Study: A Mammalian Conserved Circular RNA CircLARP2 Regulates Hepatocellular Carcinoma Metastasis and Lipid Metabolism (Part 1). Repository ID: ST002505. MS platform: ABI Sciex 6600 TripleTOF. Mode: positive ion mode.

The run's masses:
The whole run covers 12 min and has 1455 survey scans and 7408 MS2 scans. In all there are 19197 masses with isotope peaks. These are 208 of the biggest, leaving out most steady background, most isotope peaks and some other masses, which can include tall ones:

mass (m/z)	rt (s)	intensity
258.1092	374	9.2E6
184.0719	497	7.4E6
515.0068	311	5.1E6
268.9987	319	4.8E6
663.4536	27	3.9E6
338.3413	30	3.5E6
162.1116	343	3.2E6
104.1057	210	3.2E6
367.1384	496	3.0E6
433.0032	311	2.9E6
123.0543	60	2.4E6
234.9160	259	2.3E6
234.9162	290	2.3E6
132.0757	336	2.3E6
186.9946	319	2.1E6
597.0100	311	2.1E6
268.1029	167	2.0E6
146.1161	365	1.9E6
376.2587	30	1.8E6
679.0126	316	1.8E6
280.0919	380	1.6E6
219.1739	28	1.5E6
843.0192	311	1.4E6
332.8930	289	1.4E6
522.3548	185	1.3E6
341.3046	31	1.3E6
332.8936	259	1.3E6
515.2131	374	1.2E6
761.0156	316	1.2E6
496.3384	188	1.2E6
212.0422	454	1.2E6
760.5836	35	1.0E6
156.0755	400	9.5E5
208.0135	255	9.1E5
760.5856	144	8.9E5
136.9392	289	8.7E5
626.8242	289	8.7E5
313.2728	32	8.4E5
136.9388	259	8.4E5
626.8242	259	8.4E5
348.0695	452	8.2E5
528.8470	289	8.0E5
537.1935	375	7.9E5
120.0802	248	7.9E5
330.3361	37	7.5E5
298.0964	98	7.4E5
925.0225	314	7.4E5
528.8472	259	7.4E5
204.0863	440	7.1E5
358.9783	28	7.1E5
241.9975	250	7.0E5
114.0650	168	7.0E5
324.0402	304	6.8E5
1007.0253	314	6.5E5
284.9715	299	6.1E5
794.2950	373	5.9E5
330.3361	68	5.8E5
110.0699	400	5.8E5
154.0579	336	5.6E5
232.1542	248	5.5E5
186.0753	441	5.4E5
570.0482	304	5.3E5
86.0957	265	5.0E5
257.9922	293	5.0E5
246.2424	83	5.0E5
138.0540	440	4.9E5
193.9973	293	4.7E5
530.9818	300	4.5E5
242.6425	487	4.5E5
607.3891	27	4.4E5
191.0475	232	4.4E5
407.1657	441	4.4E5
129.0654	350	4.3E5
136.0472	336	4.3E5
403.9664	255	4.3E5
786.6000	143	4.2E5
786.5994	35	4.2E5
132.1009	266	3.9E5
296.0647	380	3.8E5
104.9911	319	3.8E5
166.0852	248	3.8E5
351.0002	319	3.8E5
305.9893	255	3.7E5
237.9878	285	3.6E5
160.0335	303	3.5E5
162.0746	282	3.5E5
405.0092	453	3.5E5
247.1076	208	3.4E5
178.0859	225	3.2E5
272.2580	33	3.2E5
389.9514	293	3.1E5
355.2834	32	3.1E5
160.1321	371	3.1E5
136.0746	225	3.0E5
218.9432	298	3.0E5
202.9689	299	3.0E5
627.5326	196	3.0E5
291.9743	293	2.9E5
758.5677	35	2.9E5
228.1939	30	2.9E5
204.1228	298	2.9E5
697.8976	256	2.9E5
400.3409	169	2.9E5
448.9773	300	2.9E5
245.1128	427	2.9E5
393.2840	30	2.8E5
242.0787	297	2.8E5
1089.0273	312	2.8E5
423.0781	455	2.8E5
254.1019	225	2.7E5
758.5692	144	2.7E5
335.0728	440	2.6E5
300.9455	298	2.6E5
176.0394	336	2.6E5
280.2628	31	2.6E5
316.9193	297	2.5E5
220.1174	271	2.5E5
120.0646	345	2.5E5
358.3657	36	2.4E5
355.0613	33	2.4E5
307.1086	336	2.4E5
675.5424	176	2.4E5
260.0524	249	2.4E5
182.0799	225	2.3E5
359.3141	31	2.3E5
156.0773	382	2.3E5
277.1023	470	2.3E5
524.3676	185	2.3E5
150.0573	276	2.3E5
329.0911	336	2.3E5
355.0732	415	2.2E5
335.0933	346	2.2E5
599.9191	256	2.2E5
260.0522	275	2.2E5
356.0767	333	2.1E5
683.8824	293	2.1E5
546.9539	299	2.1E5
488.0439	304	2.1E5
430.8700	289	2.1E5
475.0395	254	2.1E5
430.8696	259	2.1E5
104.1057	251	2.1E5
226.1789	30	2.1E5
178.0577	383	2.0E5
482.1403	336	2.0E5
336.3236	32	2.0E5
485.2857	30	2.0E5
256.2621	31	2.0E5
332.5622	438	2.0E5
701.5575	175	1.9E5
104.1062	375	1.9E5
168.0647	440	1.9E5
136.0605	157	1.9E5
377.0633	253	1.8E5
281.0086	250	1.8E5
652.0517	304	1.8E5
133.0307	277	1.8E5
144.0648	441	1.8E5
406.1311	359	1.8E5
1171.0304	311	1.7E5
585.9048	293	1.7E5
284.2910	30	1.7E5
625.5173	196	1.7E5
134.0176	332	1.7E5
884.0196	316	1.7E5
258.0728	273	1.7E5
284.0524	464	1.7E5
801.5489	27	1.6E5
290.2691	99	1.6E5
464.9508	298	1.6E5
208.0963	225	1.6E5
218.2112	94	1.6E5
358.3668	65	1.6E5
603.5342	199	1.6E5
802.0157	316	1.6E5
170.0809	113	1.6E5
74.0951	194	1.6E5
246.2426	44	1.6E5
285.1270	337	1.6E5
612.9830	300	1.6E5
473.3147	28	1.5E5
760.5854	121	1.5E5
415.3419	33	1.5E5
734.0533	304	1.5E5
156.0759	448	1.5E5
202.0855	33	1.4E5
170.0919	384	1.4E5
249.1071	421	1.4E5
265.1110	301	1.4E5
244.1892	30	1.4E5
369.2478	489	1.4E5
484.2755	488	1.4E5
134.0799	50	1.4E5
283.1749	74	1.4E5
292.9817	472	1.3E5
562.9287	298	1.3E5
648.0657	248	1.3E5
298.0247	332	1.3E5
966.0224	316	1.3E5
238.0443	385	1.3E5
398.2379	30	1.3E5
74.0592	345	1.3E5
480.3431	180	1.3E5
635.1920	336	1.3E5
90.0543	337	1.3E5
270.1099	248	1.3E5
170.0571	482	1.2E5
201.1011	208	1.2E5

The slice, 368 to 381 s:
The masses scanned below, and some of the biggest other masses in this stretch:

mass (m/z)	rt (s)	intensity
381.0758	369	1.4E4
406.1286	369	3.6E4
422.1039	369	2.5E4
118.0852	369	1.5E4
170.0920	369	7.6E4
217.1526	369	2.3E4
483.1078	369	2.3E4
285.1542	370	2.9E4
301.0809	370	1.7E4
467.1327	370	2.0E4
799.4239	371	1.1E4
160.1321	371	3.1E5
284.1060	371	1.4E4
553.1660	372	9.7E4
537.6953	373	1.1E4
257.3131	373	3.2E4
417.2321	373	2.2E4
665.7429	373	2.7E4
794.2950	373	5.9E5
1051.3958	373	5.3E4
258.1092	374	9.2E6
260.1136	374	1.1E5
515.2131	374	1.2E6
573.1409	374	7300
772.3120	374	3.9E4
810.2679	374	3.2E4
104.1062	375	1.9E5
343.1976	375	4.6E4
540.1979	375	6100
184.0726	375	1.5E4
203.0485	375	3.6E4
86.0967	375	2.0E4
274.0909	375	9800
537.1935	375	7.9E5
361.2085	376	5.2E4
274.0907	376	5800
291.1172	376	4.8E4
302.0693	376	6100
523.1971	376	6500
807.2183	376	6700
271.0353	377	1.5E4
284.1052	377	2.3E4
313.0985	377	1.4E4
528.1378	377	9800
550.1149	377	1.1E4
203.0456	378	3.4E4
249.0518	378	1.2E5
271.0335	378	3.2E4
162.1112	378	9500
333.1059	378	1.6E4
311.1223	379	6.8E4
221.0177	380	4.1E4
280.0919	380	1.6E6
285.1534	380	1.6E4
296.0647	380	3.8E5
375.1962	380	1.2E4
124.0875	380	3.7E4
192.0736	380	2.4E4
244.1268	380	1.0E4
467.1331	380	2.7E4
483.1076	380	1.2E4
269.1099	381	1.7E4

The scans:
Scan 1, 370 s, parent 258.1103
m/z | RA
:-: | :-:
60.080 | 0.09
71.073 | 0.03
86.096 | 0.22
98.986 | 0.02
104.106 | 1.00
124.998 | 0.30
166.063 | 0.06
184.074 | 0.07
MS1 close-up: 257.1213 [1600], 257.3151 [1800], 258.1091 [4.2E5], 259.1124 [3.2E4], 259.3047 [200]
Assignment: C8H20NO6P, seen as [M+H]+. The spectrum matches Glycero-3-phosphocholine, C[N+](C)(C)CCOP(=O)([O-])OCC(O)CO (MSI level 2). Belongs to Glycerophospholipids.
Peak formulas, by exact mass: 184.074: C5H15NO4P+ loss of C3H6O2; 166.063: C5H13NO3P+ loss of C3H8O3; 124.998: C2H6O4P+; 104.106: C5H14NO+; 86.096: C5H12N+; 60.080: C3H10N+

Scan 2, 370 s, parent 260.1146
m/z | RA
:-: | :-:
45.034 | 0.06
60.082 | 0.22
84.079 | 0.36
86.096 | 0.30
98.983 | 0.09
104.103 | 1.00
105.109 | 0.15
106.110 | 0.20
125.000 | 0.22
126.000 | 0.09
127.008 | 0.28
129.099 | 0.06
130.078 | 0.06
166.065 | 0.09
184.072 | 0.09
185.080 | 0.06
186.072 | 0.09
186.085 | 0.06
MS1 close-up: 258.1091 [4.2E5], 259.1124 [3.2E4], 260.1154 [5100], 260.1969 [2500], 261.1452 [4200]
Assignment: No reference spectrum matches. No confident formula. Small ions: 86.096 C5H12N+, 60.082 C3H10N+, 45.034 C2H5O+. The spectrum may be mixed.

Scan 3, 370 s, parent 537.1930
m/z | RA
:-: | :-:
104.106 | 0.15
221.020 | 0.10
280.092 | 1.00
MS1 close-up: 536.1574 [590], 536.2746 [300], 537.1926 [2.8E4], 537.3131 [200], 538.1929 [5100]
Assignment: Appears at about the same time as scan 1, and together they fit one molecule, C8H20NO6P, as [M+H]+ there and [2M+Na]+ here. The ion is then C16H40N2NaO12P2+.
Peak formulas, by exact mass: 104.106: C5H14NO+

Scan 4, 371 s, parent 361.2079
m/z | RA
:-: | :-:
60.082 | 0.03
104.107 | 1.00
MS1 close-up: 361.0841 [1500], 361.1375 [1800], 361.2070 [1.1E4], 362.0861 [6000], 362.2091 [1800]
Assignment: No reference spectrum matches. Tentative formulas, best first: C15H29N4O6+, score 0.17. Small ions: 104.107 C5H14NO+. Often a marker: 104.107 (choline); isomers are possible.

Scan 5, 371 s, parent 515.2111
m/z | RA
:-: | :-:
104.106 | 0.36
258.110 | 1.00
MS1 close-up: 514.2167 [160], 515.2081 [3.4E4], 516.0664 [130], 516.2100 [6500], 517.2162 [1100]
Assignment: Elutes with scan 1, and the two masses fit one molecule, C8H20NO6P, as [M+H]+ there and [2M+H]+ here. That would make the ion C16H41N2O12P2+.
Peak formulas, by exact mass: 104.106: C5H14NO+

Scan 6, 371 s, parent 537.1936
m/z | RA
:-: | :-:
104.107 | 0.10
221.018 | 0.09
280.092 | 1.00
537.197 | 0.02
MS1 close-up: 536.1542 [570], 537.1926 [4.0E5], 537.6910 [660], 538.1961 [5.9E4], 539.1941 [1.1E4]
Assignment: Elutes with scan 1, and together they fit one molecule, C8H20NO6P, as [M+H]+ there and [2M+Na]+ here. The ion is then C16H40N2NaO12P2+.
Peak formulas, by exact mass: 537.197: precursor; 104.107: C5H14NO+

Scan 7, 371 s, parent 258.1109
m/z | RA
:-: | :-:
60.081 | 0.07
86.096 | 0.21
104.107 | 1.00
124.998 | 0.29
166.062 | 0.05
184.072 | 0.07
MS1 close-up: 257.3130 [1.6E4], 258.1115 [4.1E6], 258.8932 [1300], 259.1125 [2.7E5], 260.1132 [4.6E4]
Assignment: [M+H]+ of Glycero-3-phosphocholine (C8H20NO6P); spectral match. C[N+](C)(C)CCOP(=O)([O-])OCC(O)CO.
Peak formulas, by exact mass: 184.072: C5H15NO4P+ loss of C3H6O2; 166.062: C5H13NO3P+ loss of C3H8O3; 124.998: C2H6O4P+; 104.107: C5H14NO+; 86.096: C5H12N+; 60.081: C3H10N+

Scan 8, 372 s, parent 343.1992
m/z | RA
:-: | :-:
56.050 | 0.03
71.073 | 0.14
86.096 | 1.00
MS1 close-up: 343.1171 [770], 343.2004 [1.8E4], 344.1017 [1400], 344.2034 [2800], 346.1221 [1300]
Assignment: Best ion formula, uncertain: C15H27N4O5+. The call may need more than this one scan. (p = 0.57).
Peak formulas, by exact mass: 86.096: C5H12N+

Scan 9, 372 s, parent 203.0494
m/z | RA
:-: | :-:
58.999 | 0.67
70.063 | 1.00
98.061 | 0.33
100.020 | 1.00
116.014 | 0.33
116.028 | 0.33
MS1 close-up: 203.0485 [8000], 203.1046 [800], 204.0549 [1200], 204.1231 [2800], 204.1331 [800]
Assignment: Ion formula C7H11N2O3S+; adduct and structure open. (p = 0.96). Likely class: Carboxylic acids and derivatives. A better scan would help confirm this.
Peak formulas, by exact mass: 100.020: C4H6NS+; 98.061: C5H8NO+
Chance of each structure for C7H10N2O3S [M+H]+: CC1=NC(C(=O)NCC(=O)O)CS1 (in silico) 0.17; other 0.83

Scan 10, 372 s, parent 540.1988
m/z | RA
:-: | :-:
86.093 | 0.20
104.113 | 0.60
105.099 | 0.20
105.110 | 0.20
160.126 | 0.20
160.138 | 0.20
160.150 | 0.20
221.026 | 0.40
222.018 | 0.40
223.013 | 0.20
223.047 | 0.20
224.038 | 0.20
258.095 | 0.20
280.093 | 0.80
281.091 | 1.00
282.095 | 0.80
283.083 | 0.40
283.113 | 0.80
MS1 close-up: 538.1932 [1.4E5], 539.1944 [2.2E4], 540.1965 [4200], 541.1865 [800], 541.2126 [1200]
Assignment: The ion is best explained as C25H27FN7O6+.
Peak formulas, by exact mass: 160.150: C9H19FN+

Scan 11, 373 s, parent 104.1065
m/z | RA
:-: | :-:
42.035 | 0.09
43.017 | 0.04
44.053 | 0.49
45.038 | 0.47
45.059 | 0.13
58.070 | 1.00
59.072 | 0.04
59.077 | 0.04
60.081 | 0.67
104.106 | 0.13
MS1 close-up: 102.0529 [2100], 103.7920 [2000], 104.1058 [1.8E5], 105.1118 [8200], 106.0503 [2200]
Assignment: Appears at about the same time as scan 1, whose fragments include this mass, so it may be a piece formed before the scan. Without that clue: Choline, C5H14NO, [M]+, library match (level 2). SMILES C[N+](C)(C)CCO. Class: Organonitrogen compounds.
Peak formulas, by exact mass: 104.106: precursor; 60.081: C3H10N+ protonated trimethylamine; 43.017: C2H3O+; 42.035: C2H4N+

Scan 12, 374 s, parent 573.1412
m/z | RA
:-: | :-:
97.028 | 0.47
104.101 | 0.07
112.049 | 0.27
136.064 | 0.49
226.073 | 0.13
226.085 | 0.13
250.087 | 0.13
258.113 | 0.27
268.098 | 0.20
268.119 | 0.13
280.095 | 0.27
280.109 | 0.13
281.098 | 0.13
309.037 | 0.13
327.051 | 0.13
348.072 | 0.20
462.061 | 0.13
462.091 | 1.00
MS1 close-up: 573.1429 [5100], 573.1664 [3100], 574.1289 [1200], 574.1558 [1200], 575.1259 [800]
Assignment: [M+H]+ of C19H25N8O11P; a weak lead is CpA, Nc1ccn(C2OC(CO)C(OP(=O)(O)OCC3OC(n4cnc5c(N)ncnc54)C(O)C3O)C2O)c(=O)n1 or something close to it. (p = 0.58).
Peak formulas, by exact mass: 97.028: C5H5O2+
Chance of each structure for C19H25N8O11P [M+H]+: CpA, Nc1ccn(C2OC(CO)C(OP(=O)(O)OCC3OC(n4cnc5c(N)ncnc54)C(O)C3O)C2O)c(=O)n1 0.23; Nc1ccn(C2OC(COP(=O)(O)OC3C(O)C(CO)OC3n3cnc4c(N)ncnc43)C(O)C2O)c(=O)n1 0.12; Nc1ccn(C2OC(COP(=O)(O)OC3C(CO)OC(n4cnc5c(N)ncnc54)C3O)C(O)C2O)c(=O)n1 0.12; Nc1ccn(C2OC(CO)C(O)C2OP(=O)(O)OCC2OC(n3cnc4c(N)ncnc43)C(O)C2O)c(=O)n1 0.03; other 0.50

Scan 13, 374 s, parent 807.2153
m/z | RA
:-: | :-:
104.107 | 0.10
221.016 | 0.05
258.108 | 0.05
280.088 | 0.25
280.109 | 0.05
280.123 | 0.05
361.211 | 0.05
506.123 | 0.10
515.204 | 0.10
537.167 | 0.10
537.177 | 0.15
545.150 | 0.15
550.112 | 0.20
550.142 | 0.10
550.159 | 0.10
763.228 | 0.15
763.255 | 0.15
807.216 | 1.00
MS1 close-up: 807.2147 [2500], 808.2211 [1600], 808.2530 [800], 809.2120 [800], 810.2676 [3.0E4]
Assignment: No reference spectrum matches. No confident formula. Neutral losses: CO2 to 763.228. Small ions: 104.107 C5H14NO+. Often a marker: 104.107 (choline); isomers are possible.

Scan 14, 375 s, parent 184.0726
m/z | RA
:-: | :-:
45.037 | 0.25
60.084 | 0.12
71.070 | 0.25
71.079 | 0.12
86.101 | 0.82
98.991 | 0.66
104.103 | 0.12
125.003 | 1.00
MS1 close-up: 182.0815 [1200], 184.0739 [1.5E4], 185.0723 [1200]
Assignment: Best ion formula, uncertain: C7H15KNO2+. This ion alone may not settle the call. Much of the strong signal is not assigned to this ion.

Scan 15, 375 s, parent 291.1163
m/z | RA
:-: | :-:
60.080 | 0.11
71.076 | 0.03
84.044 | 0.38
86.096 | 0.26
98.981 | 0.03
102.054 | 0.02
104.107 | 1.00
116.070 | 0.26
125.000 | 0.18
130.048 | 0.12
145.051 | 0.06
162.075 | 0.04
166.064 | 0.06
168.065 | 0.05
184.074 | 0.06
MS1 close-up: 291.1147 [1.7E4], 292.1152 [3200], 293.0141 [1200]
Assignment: Likely formula C11H18N2O7 ([M+H]+, ion C11H19N2O7+). A better scan would help confirm this. (p = 0.90).
Peak formulas, by exact mass: 168.065: C8H10NO3+; 162.075: C6H12NO4+; 116.070: C5H10NO2+; 104.107: C5H14NO+; 86.096: C5H12N+; 84.044: C4H6NO+; 60.080: C3H10N+
Chance of each structure for C11H18N2O7 [M+H]+: COC(=O)CCC(NC(=O)CCC(N)C(=O)O)C(=O)O (in silico) 0.17; COC(=O)C(N)CCC(=O)NC(CCC(=O)O)C(=O)O 0.03; other 0.80

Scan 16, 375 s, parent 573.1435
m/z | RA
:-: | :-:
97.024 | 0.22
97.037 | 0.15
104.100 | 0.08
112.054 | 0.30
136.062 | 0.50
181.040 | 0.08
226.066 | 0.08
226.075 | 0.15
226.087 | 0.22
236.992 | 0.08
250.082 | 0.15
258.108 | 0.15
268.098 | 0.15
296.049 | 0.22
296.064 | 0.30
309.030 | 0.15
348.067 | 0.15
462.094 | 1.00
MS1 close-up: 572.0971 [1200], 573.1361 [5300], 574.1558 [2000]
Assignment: Likely formula C19H25N8O11P ([M+H]+, ion C19H26N8O11P+). (p = 0.80).
Chance of each structure for C19H25N8O11P [M+H]+: Nc1ccn(C2OC(COP(=O)(O)OC3C(CO)OC(n4cnc5c(N)ncnc54)C3O)C(O)C2O)c(=O)n1 0.22; CpA, Nc1ccn(C2OC(CO)C(OP(=O)(O)OCC3OC(n4cnc5c(N)ncnc54)C(O)C3O)C2O)c(=O)n1 0.16; Nc1ccn(C2OC(COP(=O)(O)OC3C(O)C(CO)OC3n3cnc4c(N)ncnc43)C(O)C2O)c(=O)n1 0.16; Nc1ccn(C2OC(CO)C(O)C2OP(=O)(O)OCC2OC(n3cnc4c(N)ncnc43)C(O)C2O)c(=O)n1 0.04; Nc1ccn(C2OC(CO)C(C(OP(=O)(O)O)C3OC(n4cnc5c(N)ncnc54)C(O)C3O)C2O)c(=O)n1 0.03; other 0.39

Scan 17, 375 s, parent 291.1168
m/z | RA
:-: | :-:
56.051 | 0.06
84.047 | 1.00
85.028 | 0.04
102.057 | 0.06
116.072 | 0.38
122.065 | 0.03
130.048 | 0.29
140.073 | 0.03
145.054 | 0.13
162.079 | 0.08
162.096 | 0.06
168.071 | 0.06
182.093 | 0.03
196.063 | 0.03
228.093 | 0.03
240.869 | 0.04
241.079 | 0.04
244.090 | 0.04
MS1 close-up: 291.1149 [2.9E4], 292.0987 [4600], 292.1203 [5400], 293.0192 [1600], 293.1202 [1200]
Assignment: Ion formula C11H19N2O7+; adduct and structure open. A better scan would help confirm this. Much of the strong signal is not assigned to this ion.

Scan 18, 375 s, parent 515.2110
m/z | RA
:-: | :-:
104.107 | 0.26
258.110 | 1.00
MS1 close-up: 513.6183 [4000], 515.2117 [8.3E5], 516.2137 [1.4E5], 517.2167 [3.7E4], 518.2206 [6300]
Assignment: Elutes with scan 1, and the two masses fit one molecule, C8H20NO6P, as [M+H]+ there and [2M+H]+ here. So this ion is probably C16H41N2O12P2+.
Peak formulas, by exact mass: 104.107: C5H14NO+

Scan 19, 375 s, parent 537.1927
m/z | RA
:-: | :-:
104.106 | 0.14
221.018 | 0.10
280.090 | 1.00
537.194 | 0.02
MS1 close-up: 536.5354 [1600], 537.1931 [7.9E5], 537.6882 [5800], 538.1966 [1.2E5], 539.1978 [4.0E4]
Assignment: Appears at about the same time as scan 1, and together they fit one molecule, C8H20NO6P, as [M+H]+ there and [2M+Na]+ here. The ion is then C16H40N2NaO12P2+.
Peak formulas, by exact mass: 537.194: precursor; 280.090: C8H20NNaO6P+; 104.106: C5H14NO+

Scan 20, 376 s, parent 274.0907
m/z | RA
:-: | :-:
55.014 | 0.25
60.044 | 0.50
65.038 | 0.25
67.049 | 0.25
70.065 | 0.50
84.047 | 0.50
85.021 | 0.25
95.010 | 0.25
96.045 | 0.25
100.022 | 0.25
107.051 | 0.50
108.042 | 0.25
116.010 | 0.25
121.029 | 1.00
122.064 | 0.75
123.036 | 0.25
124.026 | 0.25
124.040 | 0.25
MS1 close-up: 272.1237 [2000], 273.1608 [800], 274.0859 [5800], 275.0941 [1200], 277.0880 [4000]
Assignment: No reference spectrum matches. No confident formula. Small ions: 96.045 C5H6NO+, 70.065 C4H8N+, 60.044 C2H6NO+. Often a marker: 70.065 (proline immonium); isomers are possible.

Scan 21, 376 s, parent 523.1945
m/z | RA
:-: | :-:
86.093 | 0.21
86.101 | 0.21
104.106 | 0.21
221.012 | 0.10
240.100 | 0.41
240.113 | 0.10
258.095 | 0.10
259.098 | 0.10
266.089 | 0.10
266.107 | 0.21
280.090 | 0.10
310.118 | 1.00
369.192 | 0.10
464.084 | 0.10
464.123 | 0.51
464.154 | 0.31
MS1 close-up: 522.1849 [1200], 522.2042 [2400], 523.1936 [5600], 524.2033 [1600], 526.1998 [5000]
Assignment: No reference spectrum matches. No confident formula. Neutral losses: C3H9N to 464.123. Small ions: 104.106 C5H14NO+. Often a marker: 104.106 (choline); isomers are possible.

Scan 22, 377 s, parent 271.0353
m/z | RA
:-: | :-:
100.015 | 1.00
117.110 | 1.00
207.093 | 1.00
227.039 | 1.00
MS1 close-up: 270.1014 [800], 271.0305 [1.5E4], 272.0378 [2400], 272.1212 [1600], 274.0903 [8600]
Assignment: Ion formula C8H12N2NaO5S+; adduct and structure open. This ion alone may not settle the call. Much of the strong signal is not assigned to this ion.

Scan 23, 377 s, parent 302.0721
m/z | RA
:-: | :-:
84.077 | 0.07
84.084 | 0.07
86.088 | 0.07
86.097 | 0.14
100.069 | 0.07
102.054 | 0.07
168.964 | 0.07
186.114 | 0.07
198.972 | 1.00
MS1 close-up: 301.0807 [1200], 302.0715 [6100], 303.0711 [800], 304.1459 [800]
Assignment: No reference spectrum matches. No confident formula. Small ions: 102.054 C4H8NO2+, 86.097 C5H12N+.

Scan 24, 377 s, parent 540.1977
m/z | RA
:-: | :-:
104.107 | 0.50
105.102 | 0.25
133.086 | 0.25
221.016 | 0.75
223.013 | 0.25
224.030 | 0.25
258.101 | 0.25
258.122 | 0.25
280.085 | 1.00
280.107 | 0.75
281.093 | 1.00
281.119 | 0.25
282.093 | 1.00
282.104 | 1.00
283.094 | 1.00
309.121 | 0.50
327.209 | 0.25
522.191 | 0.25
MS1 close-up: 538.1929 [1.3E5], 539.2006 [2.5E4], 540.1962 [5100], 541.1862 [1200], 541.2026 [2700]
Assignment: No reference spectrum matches. Tentative formulas, best first: C27H30N3O9+, score 0.10. Small ions: 105.102 C4H13N2O+, 104.107 C5H14NO+. Often a marker: 104.107 (choline); isomers are possible.

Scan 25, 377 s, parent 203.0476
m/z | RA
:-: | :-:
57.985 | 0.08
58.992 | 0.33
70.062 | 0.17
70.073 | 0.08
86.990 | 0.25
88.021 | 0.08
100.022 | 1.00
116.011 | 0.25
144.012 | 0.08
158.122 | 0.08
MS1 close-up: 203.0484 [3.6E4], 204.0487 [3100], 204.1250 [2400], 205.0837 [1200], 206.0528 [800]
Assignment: Likely formula C7H10N2O3S ([M+H]+, ion C7H11N2O3S+). (p = 0.72). Likely class: Carboxylic acids and derivatives.
Peak formulas, by exact mass: 144.012: C5H6NO2S+ loss of C2H5NO; 100.022: C4H6NS+; 88.021: C3H6NS+; 86.990: C3H3OS+
Chance of each structure for C7H10N2O3S [M+H]+: CC1=NC(C(=O)NCC(=O)O)CS1 (in silico) 0.19; other 0.81

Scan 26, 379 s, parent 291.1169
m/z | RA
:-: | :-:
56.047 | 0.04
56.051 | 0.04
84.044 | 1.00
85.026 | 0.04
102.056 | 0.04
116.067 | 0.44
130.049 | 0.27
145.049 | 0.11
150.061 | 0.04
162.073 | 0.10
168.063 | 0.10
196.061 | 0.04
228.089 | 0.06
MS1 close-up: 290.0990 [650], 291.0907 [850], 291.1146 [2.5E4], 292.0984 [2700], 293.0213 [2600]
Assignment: Likely formula C11H18N2O7 ([M+H]+, ion C11H19N2O7+). (p = 0.88).
Peak formulas, by exact mass: 145.049: C6H9O4+; 130.049: C5H8NO3+; 84.044: C4H6NO+
Chance of each structure for C11H18N2O7 [M+H]+: COC(=O)CCC(NC(=O)CCC(N)C(=O)O)C(=O)O (in silico) 0.19; other 0.81

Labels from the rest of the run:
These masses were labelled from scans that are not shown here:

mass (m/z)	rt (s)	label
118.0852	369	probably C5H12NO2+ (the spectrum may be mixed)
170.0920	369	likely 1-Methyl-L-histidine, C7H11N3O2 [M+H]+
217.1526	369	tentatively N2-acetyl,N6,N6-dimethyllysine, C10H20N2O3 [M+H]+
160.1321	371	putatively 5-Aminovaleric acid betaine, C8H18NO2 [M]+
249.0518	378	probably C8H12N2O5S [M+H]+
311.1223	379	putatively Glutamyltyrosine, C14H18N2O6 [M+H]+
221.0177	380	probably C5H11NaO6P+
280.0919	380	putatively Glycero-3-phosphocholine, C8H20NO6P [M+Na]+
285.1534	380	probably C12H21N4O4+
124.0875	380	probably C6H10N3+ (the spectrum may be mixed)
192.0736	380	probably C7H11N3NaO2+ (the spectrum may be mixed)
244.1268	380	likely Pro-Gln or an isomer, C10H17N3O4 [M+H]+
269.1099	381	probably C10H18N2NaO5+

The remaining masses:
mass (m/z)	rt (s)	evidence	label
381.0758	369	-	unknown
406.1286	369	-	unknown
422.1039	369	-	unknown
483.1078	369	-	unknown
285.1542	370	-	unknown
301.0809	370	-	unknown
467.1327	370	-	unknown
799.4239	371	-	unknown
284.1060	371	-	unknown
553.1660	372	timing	probably [2M+K]+ of the molecule that gives 258.1092 (putatively Glycero-3-phosphocholine)
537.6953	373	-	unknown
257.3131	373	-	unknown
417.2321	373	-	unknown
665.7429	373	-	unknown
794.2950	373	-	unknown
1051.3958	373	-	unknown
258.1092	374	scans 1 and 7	putatively Glycero-3-phosphocholine, C8H20NO6P [M+H]+
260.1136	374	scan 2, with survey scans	probably an isotope peak of 258.1092
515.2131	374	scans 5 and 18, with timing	probably [2M+H]+ of the molecule that gives 258.1092 (putatively Glycero-3-phosphocholine)
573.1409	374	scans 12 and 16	tentatively CpA or an isomer, C19H25N8O11P [M+H]+
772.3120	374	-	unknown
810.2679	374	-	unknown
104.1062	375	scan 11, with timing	putatively Choline, C5H14NO [M]+, though it may just be an in-source fragment of the molecule that gives 258.1092 (putatively Glycero-3-phosphocholine)
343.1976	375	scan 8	tentatively C15H27N4O5+
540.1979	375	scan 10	C25H27FN7O6+
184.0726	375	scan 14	tentatively C7H15KNO2+ (the spectrum may be mixed)
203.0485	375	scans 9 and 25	probably C7H10N2O3S [M+H]+
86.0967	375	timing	probably an in-source fragment of the molecule that gives 258.1092 (putatively Glycero-3-phosphocholine)
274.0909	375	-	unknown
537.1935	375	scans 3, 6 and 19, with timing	probably [2M+Na]+ of the molecule that gives 258.1092 (putatively Glycero-3-phosphocholine)
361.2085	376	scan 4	unknown
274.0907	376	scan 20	unknown
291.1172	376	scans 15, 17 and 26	probably C11H18N2O7 [M+H]+
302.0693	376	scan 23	unknown
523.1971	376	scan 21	unknown
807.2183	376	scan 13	unknown
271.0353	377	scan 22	probably C8H12N2NaO5S+ (the spectrum may be mixed)
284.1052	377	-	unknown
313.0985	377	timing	probably [M+Na]+ of the molecule that gives 291.1172 (C11H18N2O7)
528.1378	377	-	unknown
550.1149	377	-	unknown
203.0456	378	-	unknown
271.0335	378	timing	probably [M+Na]+ of the molecule that gives 249.0518 (C8H12N2O5S)
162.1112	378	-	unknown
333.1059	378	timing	probably [M+Na]+ of the molecule that gives 311.1223 (putatively Glutamyltyrosine)
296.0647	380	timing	probably [M+K]+ of the molecule that gives 280.0919 (putatively Glycero-3-phosphocholine)
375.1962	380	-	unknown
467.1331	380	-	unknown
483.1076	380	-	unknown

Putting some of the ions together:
- At 374 s, 5 masses probably come from one molecule, putatively Glycero-3-phosphocholine (C8H20NO6P): 258.1092 [M+H]+, 515.2131 [2M+H]+, 537.1935 [2M+Na]+, 553.1660 [2M+K]+ and 86.0967 fragment.
- At 376 s, 2 masses probably come from one molecule, C11H18N2O7: 291.1172 [M+H]+ and 313.0985 [M+Na]+.
- At 378 s, 2 masses probably come from one molecule, C8H12N2O5S: 249.0518 [M+H]+ and 271.0335 [M+Na]+.
- At 379 s, 2 masses probably come from one molecule, putatively Glutamyltyrosine (C14H18N2O6): 311.1223 [M+H]+ and 333.1059 [M+Na]+.
- At 380 s, 2 masses probably come from one molecule, putatively Glycero-3-phosphocholine (C8H20NO6P): 280.0919 [M+Na]+ and 296.0647 [M+K]+.